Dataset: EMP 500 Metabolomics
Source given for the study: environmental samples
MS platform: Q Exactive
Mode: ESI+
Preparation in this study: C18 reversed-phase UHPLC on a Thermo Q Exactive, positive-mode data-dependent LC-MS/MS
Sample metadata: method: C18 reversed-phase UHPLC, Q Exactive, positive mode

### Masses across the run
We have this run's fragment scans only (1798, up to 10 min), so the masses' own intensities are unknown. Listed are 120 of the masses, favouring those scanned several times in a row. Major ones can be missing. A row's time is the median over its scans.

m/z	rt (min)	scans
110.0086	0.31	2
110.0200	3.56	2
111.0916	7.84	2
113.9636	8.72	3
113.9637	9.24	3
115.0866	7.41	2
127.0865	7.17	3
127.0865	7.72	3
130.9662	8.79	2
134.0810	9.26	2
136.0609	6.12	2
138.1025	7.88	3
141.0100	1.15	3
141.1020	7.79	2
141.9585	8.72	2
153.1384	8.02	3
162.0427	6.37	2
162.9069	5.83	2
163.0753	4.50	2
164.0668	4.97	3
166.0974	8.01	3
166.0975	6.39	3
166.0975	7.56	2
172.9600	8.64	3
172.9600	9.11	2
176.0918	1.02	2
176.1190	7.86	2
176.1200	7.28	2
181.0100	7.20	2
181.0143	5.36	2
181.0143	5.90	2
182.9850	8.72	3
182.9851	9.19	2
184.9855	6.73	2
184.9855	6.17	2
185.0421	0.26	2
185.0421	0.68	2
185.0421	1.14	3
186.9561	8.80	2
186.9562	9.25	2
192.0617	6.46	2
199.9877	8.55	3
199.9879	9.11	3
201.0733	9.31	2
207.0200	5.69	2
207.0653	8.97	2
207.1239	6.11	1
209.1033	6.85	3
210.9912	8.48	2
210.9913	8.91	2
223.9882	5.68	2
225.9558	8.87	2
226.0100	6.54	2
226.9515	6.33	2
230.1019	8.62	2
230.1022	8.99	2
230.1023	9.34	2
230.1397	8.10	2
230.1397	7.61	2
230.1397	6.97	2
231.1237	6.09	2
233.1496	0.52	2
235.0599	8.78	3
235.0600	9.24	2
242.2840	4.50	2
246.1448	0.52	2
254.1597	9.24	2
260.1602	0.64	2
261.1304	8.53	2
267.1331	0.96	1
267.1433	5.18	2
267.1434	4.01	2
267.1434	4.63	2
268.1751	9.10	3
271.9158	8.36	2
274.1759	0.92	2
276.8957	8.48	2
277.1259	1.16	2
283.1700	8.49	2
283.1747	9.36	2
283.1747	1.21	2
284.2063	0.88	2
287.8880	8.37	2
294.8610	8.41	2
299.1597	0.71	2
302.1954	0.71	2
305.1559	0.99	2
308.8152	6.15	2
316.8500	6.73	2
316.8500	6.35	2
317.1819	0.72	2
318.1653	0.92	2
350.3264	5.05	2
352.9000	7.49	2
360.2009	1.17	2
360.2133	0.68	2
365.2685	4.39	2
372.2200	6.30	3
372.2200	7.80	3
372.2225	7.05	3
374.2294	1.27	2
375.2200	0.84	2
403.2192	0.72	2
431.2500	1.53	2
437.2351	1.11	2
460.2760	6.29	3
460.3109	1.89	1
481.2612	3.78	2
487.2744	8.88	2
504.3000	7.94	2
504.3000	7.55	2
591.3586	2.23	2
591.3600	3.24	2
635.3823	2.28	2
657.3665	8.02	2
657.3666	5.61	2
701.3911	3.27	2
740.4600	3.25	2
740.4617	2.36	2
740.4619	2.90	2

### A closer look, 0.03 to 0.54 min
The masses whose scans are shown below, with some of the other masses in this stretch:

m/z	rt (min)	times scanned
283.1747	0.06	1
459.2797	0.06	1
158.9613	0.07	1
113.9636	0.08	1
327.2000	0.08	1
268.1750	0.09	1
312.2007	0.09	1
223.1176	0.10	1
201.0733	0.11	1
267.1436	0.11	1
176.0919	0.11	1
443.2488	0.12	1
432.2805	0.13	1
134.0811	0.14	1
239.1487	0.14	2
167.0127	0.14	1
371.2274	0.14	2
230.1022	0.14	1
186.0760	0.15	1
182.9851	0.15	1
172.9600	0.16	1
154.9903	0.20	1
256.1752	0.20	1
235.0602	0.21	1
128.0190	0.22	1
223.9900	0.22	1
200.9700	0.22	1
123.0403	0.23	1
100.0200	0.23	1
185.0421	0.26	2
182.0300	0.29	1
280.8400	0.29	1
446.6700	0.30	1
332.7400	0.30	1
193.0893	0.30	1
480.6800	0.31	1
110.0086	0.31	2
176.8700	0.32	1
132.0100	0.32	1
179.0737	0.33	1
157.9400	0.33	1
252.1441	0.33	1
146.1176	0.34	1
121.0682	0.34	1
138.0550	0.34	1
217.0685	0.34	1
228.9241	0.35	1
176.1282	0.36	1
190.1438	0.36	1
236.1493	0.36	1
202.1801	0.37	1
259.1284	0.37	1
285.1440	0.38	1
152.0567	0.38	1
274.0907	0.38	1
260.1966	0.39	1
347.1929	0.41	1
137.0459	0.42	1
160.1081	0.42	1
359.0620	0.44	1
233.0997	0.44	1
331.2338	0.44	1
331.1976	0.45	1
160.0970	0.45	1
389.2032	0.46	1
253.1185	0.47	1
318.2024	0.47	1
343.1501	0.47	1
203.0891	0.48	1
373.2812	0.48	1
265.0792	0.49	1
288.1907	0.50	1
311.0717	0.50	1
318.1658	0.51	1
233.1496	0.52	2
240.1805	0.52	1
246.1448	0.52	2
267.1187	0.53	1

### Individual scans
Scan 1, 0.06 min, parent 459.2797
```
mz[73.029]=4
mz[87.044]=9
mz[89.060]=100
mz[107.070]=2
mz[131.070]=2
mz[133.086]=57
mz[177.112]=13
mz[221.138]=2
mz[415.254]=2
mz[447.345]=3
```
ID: Fragment formulas: 177.112 C8H17O4+, 89.060 C4H9O2+, 87.044 C4H7O2+, 73.029 C3H5O2+. [M+H]+ of C20H42O11; best candidate, uncertain: decaethylene glycol, OCCOCCOCCOCCOCCOCCOCCOCCOCCOCCO. Class: Organooxygen compounds.
Candidates for C20H42O11 [M+H]+, with the chance of each:
decaethylene glycol, OCCOCCOCCOCCOCCOCCOCCOCCOCCOCCO: 0.67
not listed: 0.33

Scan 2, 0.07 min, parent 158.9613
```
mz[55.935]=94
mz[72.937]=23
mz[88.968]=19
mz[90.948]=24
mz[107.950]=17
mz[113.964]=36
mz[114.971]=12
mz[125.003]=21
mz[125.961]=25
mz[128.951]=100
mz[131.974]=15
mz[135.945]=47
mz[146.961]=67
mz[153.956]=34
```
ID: Likely salt cluster ion.

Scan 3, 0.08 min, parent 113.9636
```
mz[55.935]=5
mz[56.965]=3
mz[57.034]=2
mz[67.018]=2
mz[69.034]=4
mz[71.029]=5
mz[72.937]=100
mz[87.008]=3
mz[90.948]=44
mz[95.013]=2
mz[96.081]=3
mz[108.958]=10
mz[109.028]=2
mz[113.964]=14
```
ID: Probably not a sample metabolite as such: iron adduct ion, FeC2H4NO+.

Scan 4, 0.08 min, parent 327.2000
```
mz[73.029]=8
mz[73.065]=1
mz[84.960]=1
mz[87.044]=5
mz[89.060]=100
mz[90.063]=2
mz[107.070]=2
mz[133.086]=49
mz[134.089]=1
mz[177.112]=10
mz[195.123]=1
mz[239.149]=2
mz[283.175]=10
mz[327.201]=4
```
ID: Fragment formulas: 283.175 C12H27O7+, 89.060 C4H9O2+. Likely heptaethylene glycol, OCCOCCOCCOCCOCCOCCOCCO (C14H30O8, [M+H]+). Class: Organooxygen compounds.
Candidates for C14H30O8 [M+H]+, with the chance of each:
heptaethylene glycol, OCCOCCOCCOCCOCCOCCOCCO: 0.74
not listed: 0.26

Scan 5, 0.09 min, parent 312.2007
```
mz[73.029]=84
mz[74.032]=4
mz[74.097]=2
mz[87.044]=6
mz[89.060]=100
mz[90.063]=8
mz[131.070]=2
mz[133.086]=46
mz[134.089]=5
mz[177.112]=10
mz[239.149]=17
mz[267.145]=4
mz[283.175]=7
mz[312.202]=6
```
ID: Small ions: 89.060 C4H9O2+, 87.044 C4H7O2+, 73.029 C3H5O2+. Commonly read as 89.060 (polyethylene glycol unit), though other structures fit. Ranked ion formulas (unconfirmed): C13H30NO7+, score 0.33. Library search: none.

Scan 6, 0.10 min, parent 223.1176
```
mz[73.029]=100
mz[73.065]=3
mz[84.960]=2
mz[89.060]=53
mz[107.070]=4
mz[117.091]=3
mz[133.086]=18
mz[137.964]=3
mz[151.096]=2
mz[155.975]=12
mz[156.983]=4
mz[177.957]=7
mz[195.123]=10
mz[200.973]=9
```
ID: Peaks explained: 195.123 C8H19O5+, 89.060 C4H9O2+, 73.029 C3H5O2+. Tentatively 2-[2-[2-(2-hydroxyethoxy)ethoxy]ethoxy]ethyl formate, O=COCCOCCOCCOCCO or a related isomer (C9H18O6, [M+H]+). Class: Carboxylic acids and derivatives.
Candidates for C9H18O6 [M+H]+, with the chance of each:
2-[2-[2-(2-hydroxyethoxy)ethoxy]ethoxy]ethyl formate, O=COCCOCCOCCOCCO: 0.44
not listed: 0.56

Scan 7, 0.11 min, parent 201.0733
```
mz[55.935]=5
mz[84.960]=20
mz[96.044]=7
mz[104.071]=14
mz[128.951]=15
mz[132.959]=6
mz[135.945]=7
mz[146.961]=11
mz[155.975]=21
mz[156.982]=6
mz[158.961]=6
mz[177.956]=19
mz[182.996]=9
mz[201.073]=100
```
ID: Likely inorganic or metal-containing ion. This scan alone may not settle the call.

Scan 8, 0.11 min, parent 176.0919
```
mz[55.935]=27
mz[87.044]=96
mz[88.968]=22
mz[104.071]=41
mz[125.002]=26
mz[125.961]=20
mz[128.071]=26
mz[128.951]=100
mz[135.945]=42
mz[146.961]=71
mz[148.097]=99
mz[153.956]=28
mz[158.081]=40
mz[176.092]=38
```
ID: Precursor loses H2O to 158.081, CO to 148.097. Peaks explained: 148.097 C6H14NO3+, 104.071 C4H10NO2+, 87.044 C4H7O2+. Best ion formula, uncertain: C7H14NO4+. Some main peaks are unassigned, so the spectrum may be mixed.

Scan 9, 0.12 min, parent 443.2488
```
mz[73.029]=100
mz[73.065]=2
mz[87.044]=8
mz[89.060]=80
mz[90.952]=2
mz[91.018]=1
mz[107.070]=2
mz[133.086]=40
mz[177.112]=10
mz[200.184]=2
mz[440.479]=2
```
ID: Fragments: 177.112 C8H17O4+, 89.060 C4H9O2+, 73.029 C3H5O2+. Likely formula C19H38O11 ([M+H]+, ion C19H39O11+).
Candidates for C19H38O11 [M+H]+, with the chance of each:
O=COCCOCCOCCOCCOCCOCCOCCOCCOCCO (in silico): 0.17
O=C(O)CCOCCOCCOCCOCCOCCOCCOCCOCCO: 0.05
not listed: 0.78

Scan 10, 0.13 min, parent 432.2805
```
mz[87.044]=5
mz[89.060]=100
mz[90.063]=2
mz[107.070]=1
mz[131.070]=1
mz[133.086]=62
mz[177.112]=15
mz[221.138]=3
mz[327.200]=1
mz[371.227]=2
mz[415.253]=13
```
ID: Precursor loses NH3 to 415.253. Assigned product ions: 177.112 C8H17O4+, 89.060 C4H9O2+. Likely Nonaethylene glycol, OCCOCCOCCOCCOCCOCCOCCOCCOCCO (C18H38O10, [M+NH4]+). Class: Organooxygen compounds.
Candidates for C18H38O10 [M+NH4]+, with the chance of each:
Nonaethylene glycol, OCCOCCOCCOCCOCCOCCOCCOCCOCCO: 0.88
not listed: 0.12

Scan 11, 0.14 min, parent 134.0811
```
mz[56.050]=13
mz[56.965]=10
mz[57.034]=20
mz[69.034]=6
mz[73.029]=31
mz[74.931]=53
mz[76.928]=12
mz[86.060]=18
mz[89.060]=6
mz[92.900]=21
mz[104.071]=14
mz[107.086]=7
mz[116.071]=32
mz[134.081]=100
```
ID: Precursor loses H2O to 116.071, CH2O to 104.071, CH3NO to 89.060. Peaks explained: 116.071 C5H10NO2+, 73.029 C3H5O2+. The ion is C5H12NO3+.

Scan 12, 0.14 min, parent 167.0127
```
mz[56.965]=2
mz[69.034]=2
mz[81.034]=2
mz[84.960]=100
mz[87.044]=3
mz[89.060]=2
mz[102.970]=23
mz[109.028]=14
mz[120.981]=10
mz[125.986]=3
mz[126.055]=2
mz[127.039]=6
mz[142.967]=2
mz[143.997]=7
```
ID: Probably not a sample metabolite as such: calcium adduct ion, CaC5H7N2O2+.

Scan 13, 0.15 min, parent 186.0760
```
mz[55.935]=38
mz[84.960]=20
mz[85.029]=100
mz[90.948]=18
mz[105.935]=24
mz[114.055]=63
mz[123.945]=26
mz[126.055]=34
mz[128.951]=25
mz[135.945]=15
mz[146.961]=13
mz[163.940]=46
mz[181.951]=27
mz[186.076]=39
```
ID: Precursor loses C2H4O2 to 126.055. The ion is C8H12NO4+. This scan alone may not settle the call. Some main peaks are unassigned, so the spectrum may be mixed.

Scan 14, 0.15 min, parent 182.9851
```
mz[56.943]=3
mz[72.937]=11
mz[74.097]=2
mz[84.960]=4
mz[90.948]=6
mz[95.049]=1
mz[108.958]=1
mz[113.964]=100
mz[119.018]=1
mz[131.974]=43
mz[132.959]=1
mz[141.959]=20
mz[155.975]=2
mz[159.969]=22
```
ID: Likely inorganic or metal-containing ion.

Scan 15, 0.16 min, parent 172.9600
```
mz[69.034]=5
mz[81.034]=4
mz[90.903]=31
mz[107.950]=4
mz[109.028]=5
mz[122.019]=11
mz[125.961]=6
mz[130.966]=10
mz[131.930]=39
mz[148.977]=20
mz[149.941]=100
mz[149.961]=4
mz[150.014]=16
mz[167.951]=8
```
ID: Likely inorganic or metal-containing ion.

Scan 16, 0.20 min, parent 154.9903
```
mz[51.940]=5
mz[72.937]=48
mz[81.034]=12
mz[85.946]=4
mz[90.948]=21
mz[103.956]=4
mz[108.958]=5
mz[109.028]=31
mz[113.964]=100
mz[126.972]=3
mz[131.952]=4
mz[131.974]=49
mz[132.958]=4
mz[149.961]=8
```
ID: Likely inorganic or metal-containing ion.

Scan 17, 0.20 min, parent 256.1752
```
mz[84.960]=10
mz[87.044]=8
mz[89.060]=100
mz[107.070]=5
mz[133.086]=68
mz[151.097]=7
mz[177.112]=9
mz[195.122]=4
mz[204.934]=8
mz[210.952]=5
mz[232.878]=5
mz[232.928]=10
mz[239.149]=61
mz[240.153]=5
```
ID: Precursor loses NH3 to 239.149. Assigned product ions: 239.149 C10H23O6+, 177.112 C8H17O4+, 89.060 C4H9O2+. Likely pentaethylene glycol, OCCOCCOCCOCCOCCO (C10H22O6, [M+NH4]+). Class: Organooxygen compounds.
Candidates for C10H22O6 [M+NH4]+, with the chance of each:
pentaethylene glycol, OCCOCCOCCOCCOCCO: 0.89
not listed: 0.11

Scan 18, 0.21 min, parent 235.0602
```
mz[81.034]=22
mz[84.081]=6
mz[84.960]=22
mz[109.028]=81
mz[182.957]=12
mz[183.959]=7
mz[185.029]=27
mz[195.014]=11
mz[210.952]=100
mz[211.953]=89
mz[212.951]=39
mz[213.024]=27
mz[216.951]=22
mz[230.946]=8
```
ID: The ion is C12H11O5+. Some main peaks are unassigned, so the spectrum may be mixed.

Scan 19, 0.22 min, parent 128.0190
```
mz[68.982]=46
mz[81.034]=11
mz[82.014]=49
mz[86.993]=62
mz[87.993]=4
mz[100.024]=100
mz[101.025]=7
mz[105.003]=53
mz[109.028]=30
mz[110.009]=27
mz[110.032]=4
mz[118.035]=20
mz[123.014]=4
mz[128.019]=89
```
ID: Probably not a sample metabolite as such: magnesium adduct ion, MgC3H6NO3+.

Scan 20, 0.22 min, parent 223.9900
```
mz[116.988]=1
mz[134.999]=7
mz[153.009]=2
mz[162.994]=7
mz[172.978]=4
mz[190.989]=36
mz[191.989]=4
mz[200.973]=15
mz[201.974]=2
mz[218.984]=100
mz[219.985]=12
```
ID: Likely metal adduct ion.

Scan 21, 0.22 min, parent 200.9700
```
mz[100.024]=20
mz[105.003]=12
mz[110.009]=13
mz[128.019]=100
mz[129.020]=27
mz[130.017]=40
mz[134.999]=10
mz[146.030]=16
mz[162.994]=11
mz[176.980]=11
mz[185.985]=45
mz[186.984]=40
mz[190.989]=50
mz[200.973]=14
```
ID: Likely inorganic or metal-containing ion. This scan alone may not settle the call.

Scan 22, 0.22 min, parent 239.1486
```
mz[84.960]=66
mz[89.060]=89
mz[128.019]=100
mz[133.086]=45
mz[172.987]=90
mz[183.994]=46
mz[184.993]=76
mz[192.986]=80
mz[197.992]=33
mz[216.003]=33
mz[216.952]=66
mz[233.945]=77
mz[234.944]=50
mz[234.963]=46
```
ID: The ion is C10H23O6+. Some main peaks are unassigned, so the spectrum may be mixed.

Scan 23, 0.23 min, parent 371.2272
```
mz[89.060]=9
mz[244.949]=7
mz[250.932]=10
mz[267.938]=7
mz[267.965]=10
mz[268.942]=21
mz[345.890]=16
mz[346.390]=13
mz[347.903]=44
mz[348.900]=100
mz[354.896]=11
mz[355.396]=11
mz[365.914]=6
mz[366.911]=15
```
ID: Best ion formula, uncertain: C16H35O9+. Some main peaks are unassigned, so the spectrum may be mixed.

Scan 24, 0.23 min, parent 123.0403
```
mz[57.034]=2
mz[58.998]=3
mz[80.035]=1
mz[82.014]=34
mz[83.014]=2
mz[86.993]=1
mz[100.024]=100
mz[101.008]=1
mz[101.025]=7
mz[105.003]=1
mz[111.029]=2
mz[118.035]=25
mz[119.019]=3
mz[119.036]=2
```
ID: Probably not a sample metabolite as such: magnesium adduct ion, MgC4H7N2O+.

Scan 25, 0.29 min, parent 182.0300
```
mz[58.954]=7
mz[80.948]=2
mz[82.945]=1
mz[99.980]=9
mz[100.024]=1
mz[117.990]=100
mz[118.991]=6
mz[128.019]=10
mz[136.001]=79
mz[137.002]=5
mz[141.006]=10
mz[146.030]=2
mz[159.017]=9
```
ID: Ranked ion formulas (unconfirmed): C5H12NO2S2+, score 0.12. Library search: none.

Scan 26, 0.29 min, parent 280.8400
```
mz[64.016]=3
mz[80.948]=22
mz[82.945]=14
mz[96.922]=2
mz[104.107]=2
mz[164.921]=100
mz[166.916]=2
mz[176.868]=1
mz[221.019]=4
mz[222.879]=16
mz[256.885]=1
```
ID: Likely inorganic or metal-containing ion.

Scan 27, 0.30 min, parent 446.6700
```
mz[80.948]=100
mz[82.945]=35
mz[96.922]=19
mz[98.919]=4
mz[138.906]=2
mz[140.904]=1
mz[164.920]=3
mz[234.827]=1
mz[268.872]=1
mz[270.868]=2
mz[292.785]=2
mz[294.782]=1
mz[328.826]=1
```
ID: Likely inorganic or metal-containing ion.

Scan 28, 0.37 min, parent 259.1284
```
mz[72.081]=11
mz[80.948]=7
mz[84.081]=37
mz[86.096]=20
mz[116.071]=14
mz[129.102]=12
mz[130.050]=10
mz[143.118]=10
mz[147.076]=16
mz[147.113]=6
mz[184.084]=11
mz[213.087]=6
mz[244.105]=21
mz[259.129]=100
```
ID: Peaks explained: 147.076 C5H11N2O3+, 129.102 C6H13N2O+, 116.071 C5H10NO2+, 86.096 C5H12N+, 84.081 C5H10N+, 72.081 C4H10N+. The ion is C11H19N2O5+. Class: Carboxylic acids and derivatives.

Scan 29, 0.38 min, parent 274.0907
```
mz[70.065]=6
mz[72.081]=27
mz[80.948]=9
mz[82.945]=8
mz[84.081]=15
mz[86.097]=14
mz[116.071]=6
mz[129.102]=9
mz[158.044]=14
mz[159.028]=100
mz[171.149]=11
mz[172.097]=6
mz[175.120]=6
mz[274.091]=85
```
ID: [M+Na]+ of C10H13N5O3; best candidate, uncertain: Deoxyadenosine, Nc1ncnc2c1ncn2C1CC(O)C(CO)O1. This ion alone may not settle the call.

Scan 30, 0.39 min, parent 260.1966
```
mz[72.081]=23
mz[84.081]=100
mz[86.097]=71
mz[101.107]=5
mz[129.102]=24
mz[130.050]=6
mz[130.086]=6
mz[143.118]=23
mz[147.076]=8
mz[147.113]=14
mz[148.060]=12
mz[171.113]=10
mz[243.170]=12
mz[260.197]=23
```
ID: Fragment formulas: 86.097 C5H12N+, 84.081 C5H10N+. Likely formula C12H25N3O3 ([M+H]+, ion C12H26N3O3+). Class: Carboxylic acids and derivatives.
Candidates for C12H25N3O3 [M+H]+, with the chance of each:
isoleucyl-lysine, CCC(C)C(N)C(=O)NC(CCCCN)C(=O)O: 0.17
leucyllysine, CC(C)CC(N)C(=O)NC(CCCCN)C(=O)O: 0.10
H-Lys-Leu-OH, CC(C)CC(NC(=O)C(N)CCCCN)C(=O)O: 0.04
Lysyl-Isoleucine, CCC(C)C(NC(=O)C(N)CCCCN)C(=O)O: 0.04
not listed: 0.65

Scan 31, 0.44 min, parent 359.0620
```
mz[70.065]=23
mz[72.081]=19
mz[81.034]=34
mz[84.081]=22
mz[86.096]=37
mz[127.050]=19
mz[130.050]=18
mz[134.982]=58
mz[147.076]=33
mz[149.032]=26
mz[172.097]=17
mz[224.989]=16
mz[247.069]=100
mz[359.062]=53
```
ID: Assigned ions: 149.032 C5H6N2NaO2+, 147.076 C5H11N2O3+, 134.982 CH5NaO4P+, 86.096 C5H12N+, 81.034 C5H5O+, 70.065 C4H8N+. Likely formula C11H17N2O8P ([M+Na]+, ion C11H17N2NaO8P+).
Candidates for C11H17N2O8P [M+Na]+, with the chance of each:
COP(=O)(O)OC1CC(n2cc(C)c(=O)[nH]c2=O)OC1CO: 0.18
Cc1cn(C2CC(O)C(C)(OCP(=O)(O)O)O2)c(=O)[nH]c1=O: 0.04
not listed: 0.78

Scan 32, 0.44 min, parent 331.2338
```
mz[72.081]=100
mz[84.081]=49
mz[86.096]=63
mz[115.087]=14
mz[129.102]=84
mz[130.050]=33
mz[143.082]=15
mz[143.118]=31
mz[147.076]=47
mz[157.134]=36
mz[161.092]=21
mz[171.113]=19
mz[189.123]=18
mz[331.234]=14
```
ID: Assigned product ions: 157.134 C8H17N2O+, 147.076 C5H11N2O3+, 129.102 C6H13N2O+, 86.096 C5H12N+, 84.081 C5H10N+, 72.081 C4H10N+. Likely formula C15H30N4O4 ([M+H]+, ion C15H31N4O4+).

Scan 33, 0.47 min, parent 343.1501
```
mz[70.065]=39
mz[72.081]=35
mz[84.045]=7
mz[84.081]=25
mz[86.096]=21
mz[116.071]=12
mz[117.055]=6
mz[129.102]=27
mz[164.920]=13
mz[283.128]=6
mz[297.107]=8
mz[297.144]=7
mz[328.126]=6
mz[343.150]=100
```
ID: Precursor loses CH2O2 to 297.144, C2H6O to 297.107, C2H4O2 to 283.128. Ranked ion formulas (unconfirmed): C15H23N2O7+, score 0.87. Top candidate: [M+H]+ of C15H22N2O7. Under C15H23N2O7+: assigned product ions: 129.102 C6H13N2O+, 72.081 C4H10N+, 70.065 C4H8N+. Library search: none.

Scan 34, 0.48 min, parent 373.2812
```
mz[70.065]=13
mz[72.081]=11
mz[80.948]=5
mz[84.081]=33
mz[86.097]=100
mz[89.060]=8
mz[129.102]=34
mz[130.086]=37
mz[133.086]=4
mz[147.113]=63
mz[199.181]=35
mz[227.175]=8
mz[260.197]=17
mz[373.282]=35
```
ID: Assigned product ions: 199.181 C11H23N2O+, 147.113 C6H15N2O2+, 130.086 C6H12NO2+, 129.102 C6H13N2O+, 86.097 C5H12N+, 84.081 C5H10N+. [M+H]+, C18H36N4O4, CCC(C)C(N)C(=O)NC(C(=O)NC(CCCCN)C(=O)O)C(C)CC, isoleucylisoleucyllysine [level 2] Regioisomers cannot be ruled out by MS2. Belongs to Organic Polymers / Polypeptides.

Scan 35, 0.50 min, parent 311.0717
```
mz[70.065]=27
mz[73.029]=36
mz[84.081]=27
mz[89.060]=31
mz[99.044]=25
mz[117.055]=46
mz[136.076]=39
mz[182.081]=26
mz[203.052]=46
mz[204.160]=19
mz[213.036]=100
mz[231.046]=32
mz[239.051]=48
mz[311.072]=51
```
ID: Assigned ions: 239.051 C6H11N2O8+, 213.036 C4H9N2O8+. Formula C9H14N2O10 ([M+H]+), rings plus double bonds: 4. No structure assigned.

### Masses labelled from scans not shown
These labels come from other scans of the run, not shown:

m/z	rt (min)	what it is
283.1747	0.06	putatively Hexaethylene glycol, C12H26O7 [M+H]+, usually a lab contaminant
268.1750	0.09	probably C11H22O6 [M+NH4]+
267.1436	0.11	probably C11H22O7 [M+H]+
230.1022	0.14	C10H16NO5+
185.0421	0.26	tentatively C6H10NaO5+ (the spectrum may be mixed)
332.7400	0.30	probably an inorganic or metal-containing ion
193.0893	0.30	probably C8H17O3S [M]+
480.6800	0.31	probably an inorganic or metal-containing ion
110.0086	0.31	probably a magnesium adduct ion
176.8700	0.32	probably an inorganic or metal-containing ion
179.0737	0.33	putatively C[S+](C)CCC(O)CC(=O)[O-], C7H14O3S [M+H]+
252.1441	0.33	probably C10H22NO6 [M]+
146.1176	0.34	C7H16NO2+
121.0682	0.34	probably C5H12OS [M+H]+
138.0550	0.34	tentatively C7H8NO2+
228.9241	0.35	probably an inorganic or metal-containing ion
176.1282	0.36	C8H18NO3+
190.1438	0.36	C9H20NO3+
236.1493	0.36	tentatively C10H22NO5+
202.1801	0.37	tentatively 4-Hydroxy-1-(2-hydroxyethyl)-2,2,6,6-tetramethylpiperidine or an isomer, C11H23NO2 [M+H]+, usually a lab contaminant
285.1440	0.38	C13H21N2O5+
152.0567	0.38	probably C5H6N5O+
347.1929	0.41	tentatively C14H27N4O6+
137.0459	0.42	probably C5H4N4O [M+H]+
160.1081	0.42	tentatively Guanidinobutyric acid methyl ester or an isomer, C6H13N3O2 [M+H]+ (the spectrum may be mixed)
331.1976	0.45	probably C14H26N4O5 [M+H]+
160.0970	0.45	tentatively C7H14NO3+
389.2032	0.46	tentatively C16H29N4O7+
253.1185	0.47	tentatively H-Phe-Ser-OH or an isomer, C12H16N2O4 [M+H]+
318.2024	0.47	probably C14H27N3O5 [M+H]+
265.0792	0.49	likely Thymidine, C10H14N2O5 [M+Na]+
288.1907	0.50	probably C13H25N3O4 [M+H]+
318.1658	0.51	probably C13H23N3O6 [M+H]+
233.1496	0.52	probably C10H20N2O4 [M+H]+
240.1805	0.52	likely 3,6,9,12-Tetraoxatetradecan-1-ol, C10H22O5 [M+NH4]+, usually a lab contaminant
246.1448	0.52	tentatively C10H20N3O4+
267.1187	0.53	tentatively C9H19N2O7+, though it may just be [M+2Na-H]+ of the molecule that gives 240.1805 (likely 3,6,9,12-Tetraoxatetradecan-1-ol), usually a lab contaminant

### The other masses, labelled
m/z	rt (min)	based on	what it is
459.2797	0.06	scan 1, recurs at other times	tentatively decaethylene glycol, C20H42O11 [M+H]+, usually a lab contaminant (perhaps background, or a peak's tail)
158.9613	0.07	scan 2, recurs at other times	probably a salt cluster ion (perhaps background, or a peak's tail)
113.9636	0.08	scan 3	probably an iron adduct ion
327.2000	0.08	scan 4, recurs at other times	likely heptaethylene glycol, C14H30O8 [M+H]+, usually a lab contaminant (perhaps background, or a peak's tail)
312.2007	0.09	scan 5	unknown
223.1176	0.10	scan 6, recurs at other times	tentatively 2-[2-[2-(2-hydroxyethoxy)ethoxy]ethoxy]ethyl formate or an isomer, C9H18O6 [M+H]+, usually a lab contaminant (perhaps background, or a peak's tail)
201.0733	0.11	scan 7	probably an inorganic or metal-containing ion
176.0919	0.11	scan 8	tentatively C7H14NO4+ (the spectrum may be mixed)
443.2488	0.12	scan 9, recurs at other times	probably C19H38O11 [M+H]+ (perhaps background, or a peak's tail)
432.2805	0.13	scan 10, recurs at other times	likely Nonaethylene glycol, C18H38O10 [M+NH4]+, usually a lab contaminant (perhaps background, or a peak's tail)
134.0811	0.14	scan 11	C5H12NO3+
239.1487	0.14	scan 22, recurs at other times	probably C10H23O6+ (the spectrum may be mixed) (perhaps background, or a peak's tail)
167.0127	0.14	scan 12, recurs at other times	probably a calcium adduct ion (perhaps background, or a peak's tail)
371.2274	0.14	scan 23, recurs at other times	tentatively C16H35O9+ (the spectrum may be mixed) (perhaps background, or a peak's tail)
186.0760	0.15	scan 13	probably C8H12NO4+ (the spectrum may be mixed)
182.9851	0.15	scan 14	probably an inorganic or metal-containing ion
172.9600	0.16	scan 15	probably an inorganic or metal-containing ion
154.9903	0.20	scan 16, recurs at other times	probably an inorganic or metal-containing ion (perhaps background, or a peak's tail)
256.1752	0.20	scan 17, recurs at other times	likely pentaethylene glycol, C10H22O6 [M+NH4]+, usually a lab contaminant (perhaps background, or a peak's tail)
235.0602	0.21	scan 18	probably C12H11O5+ (the spectrum may be mixed)
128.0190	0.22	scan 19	probably a magnesium adduct ion
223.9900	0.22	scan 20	probably a metal adduct ion
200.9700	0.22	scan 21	probably an inorganic or metal-containing ion
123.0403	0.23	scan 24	probably a magnesium adduct ion
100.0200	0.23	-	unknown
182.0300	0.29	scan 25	unknown
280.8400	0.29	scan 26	probably an inorganic or metal-containing ion
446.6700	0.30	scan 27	probably an inorganic or metal-containing ion
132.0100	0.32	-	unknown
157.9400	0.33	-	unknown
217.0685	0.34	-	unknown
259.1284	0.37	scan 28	C11H19N2O5+
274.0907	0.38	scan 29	tentatively Deoxyadenosine, C10H13N5O3 [M+Na]+
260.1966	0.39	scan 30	probably C12H25N3O3 [M+H]+
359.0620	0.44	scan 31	probably C11H17N2O8P [M+Na]+
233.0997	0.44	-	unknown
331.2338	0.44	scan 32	probably C15H30N4O4 [M+H]+
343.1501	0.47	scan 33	unknown
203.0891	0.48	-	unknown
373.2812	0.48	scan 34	putatively isoleucylisoleucyllysine or an isomer, C18H36N4O4 [M+H]+
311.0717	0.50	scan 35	probably C9H14N2O10 [M+H]+